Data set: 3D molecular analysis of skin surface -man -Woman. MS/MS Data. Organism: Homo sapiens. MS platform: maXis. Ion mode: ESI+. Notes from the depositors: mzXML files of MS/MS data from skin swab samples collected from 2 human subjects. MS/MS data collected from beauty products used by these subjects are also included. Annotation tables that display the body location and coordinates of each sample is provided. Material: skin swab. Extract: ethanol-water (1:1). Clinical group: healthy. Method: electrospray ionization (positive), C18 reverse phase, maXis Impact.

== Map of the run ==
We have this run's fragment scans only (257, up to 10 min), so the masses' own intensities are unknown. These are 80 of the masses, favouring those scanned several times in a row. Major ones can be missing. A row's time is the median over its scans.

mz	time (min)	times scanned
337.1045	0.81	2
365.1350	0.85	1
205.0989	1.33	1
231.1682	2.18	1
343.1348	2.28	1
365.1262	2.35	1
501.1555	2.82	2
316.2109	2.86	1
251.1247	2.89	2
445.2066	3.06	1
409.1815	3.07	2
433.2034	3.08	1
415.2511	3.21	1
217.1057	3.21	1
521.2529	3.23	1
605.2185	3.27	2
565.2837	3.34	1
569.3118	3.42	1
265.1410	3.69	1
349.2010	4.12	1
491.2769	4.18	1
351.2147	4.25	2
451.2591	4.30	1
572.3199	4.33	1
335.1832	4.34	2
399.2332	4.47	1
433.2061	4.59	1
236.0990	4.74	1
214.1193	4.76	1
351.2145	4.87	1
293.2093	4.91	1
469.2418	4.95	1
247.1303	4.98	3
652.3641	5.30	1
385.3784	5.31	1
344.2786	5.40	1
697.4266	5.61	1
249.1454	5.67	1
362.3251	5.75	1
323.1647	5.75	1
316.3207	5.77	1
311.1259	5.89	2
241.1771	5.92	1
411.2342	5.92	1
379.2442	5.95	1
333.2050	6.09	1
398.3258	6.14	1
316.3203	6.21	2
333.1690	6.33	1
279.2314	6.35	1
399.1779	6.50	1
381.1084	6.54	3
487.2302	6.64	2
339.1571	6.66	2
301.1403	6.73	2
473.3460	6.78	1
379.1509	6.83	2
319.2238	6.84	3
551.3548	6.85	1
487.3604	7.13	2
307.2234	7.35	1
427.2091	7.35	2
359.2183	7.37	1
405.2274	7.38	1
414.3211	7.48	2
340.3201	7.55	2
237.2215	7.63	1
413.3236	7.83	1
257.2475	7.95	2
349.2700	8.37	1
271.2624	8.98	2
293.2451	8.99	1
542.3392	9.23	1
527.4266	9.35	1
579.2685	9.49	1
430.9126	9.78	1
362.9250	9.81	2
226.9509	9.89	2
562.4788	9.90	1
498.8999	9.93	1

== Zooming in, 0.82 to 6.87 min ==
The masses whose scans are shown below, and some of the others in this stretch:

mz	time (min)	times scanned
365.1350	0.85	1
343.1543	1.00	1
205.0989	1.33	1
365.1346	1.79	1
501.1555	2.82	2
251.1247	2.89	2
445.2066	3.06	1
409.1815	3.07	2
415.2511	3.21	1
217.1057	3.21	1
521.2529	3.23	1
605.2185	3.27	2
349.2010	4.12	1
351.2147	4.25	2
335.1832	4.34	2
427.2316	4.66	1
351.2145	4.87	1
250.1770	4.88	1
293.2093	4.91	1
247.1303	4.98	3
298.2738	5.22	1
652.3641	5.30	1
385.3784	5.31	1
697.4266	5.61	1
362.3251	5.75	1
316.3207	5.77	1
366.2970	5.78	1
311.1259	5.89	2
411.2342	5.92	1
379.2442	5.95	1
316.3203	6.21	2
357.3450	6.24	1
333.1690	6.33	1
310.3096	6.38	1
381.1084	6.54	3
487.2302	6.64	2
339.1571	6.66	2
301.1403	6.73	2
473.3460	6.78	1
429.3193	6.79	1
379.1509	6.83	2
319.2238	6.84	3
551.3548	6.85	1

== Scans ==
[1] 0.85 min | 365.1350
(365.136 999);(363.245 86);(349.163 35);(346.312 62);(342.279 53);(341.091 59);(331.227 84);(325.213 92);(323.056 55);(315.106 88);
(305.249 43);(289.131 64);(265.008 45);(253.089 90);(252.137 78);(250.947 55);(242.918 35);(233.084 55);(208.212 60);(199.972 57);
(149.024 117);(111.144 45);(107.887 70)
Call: Composition C20H22NaO5+; not identified further. Another ion of the same compound would help confirm this.

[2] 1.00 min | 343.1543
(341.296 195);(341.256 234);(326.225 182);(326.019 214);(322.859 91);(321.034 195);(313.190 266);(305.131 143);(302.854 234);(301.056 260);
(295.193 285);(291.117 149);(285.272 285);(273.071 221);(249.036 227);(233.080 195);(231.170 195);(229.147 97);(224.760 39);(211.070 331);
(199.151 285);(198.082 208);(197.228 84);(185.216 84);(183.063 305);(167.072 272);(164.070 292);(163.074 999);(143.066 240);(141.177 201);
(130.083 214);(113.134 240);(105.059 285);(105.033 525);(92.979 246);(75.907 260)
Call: Tentative composition C20H23O5+. This scan alone may not settle the call. Much of the strong signal is not assigned to this ion.

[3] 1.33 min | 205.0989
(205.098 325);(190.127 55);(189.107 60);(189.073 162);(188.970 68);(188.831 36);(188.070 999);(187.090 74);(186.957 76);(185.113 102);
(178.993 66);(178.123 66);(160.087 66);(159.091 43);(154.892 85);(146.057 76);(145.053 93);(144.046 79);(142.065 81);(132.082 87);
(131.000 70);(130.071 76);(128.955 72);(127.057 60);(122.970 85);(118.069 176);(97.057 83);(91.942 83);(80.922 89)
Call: Tentative composition C11H13N2O2+. Confidence 0.86.
Fragment ions:
142.065 C10H8N+ (CH5NO2 lost)
144.046 C9H6NO+ (C2H7NO lost)
159.091 C10H11N2+ (CH2O2 lost)
188.070 C11H10NO2+ (NH3 lost)
205.098 precursor
Candidates for C11H12N2O2 [M+H]+, with the chance of each:
Tryptophan, NC(Cc1c[nH]c2ccccc12)C(=O)O: 0.10
something else: 0.90

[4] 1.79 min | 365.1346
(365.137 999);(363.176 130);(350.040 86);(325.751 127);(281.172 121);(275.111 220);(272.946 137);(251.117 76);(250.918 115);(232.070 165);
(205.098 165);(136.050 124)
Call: Tentative composition C20H22NaO5+. Another ion of the same compound would help confirm this.

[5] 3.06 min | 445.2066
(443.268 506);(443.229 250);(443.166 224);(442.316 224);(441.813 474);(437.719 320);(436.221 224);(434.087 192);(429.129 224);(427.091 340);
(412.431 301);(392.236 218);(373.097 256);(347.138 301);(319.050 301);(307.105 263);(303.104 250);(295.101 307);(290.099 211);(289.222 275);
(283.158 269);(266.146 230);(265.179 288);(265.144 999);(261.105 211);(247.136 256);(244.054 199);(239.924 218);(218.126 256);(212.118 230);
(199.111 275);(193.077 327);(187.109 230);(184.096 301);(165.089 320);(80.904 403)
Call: Tentative composition C21H33O10+. This scan alone may not settle the call. Much of the strong signal is not assigned to this ion.

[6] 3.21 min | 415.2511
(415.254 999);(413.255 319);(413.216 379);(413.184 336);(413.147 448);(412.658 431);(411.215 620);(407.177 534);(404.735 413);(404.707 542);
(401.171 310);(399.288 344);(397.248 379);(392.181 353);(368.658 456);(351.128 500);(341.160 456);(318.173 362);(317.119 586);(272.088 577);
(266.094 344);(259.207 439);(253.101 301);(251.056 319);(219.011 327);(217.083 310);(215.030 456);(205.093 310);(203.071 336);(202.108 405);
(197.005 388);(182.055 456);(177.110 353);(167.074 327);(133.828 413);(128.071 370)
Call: Tentative composition C18H39O10+. This scan alone may not settle the call. Much of the strong signal is not assigned to this ion.

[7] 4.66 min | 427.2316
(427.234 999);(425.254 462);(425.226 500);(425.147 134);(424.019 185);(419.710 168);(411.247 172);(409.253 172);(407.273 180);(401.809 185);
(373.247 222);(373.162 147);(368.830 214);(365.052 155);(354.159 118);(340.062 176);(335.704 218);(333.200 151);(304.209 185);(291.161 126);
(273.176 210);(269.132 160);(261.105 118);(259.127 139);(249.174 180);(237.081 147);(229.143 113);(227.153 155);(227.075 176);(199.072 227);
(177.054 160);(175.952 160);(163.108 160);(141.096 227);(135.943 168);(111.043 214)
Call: Tentative composition C20H36NaO8+. Another ion of the same compound would help confirm this. Much of the strong signal is not assigned to this ion.

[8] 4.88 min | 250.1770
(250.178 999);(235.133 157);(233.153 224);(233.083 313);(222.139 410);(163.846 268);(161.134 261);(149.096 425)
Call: Tentative composition C13H25NNaO2+. Another ion of the same compound would help confirm this.

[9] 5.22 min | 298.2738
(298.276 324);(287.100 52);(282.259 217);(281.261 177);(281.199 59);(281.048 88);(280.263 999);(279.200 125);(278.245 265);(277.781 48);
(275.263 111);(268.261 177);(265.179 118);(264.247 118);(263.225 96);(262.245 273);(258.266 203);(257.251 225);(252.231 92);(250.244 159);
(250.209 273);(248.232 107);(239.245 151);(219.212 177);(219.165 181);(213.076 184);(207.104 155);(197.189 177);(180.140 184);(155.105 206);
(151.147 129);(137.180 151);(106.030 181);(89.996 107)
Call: Composition C18H36NO2+; not identified further. Much of the strong signal is not assigned to this ion.

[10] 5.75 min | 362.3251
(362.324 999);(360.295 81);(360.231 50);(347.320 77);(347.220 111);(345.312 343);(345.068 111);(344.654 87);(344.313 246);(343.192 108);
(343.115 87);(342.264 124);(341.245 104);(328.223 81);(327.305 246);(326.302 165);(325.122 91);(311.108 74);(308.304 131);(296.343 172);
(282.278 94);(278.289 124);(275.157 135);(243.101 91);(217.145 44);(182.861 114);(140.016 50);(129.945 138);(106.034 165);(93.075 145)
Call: Tentative composition C20H44NO4+. Another ion of the same compound would help confirm this. Much of the strong signal is not assigned to this ion.

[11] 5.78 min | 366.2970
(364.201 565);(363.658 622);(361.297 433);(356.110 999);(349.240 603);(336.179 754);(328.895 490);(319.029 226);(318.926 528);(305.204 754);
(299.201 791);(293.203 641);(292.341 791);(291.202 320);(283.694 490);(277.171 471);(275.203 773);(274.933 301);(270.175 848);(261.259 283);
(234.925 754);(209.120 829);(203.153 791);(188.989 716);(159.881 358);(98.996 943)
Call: Tentative composition C20H41NNaO3+. Another ion of the same compound would help confirm this.

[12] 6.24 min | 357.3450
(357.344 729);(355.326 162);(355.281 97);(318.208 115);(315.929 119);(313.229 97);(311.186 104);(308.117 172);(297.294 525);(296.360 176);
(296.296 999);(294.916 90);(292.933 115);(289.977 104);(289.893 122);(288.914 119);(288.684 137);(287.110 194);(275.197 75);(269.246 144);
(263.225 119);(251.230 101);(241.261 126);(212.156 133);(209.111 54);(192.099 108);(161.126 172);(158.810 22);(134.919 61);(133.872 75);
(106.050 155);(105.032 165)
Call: Tentative composition C21H45N2O2+. Another ion of the same compound would help confirm this. Much of the strong signal is not assigned to this ion.

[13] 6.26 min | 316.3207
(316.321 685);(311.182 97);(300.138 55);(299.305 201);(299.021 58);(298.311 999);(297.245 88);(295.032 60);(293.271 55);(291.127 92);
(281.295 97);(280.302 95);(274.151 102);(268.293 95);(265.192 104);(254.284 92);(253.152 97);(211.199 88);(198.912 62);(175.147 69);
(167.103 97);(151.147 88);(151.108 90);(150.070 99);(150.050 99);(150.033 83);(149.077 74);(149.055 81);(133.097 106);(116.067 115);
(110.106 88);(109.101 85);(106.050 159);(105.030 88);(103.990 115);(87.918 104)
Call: Tentative composition C19H42NO2+.

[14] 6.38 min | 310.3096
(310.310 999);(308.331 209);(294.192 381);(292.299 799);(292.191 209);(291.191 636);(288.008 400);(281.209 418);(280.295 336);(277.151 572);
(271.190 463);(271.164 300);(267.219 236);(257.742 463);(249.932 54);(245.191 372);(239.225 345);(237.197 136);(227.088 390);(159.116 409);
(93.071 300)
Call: Tentative composition C20H40NO+. Another ion of the same compound would help confirm this. Much of the strong signal is not assigned to this ion.

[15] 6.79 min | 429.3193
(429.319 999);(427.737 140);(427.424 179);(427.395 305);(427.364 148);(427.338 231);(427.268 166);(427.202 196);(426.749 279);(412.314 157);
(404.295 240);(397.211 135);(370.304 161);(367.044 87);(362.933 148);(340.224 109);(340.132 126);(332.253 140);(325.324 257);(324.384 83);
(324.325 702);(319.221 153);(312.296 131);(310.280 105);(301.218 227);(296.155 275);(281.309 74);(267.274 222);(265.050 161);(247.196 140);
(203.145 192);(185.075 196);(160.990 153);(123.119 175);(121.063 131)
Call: Tentative composition C22H46NaO6+. Another ion of the same compound would help confirm this. Much of the strong signal is not assigned to this ion.

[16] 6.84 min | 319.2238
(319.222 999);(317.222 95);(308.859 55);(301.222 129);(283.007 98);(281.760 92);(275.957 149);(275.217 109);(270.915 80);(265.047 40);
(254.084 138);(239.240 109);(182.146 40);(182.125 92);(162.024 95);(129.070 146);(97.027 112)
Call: Tentative composition C18H32NaO3+. Another ion of the same compound would help confirm this.

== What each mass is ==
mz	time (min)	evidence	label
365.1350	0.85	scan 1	probably C20H22NaO5+
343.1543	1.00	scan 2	tentatively C20H23O5+ (the spectrum may be mixed)
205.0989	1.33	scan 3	tentatively C11H13N2O2+
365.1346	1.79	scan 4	tentatively C20H22NaO5+
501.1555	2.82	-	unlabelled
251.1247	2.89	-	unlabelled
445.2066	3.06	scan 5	tentatively C21H33O10+ (the spectrum may be mixed)
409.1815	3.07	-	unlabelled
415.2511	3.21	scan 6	tentatively C18H39O10+ (the spectrum may be mixed)
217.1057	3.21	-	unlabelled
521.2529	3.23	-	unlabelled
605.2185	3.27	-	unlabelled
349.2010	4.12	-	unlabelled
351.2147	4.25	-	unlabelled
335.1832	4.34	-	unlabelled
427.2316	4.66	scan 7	tentatively C20H36NaO8+ (the spectrum may be mixed)
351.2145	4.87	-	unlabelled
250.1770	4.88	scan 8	tentatively C13H25NNaO2+
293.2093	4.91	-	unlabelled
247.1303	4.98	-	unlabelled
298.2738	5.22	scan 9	probably C18H36NO2+ (the spectrum may be mixed)
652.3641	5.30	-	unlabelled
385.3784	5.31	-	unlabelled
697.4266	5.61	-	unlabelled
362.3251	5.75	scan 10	tentatively C20H44NO4+ (the spectrum may be mixed)
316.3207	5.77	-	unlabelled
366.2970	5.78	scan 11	tentatively C20H41NNaO3+
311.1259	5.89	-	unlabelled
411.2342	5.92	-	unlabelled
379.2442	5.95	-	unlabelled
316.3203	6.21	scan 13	tentatively C19H42NO2+
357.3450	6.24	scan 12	tentatively C21H45N2O2+ (the spectrum may be mixed)
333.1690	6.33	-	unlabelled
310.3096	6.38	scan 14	tentatively C20H40NO+ (the spectrum may be mixed)
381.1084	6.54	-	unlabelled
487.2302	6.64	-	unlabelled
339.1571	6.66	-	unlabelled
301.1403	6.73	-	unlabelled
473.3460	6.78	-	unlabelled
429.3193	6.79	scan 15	tentatively C22H46NaO6+ (the spectrum may be mixed)
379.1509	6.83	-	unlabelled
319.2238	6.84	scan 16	tentatively C18H32NaO3+
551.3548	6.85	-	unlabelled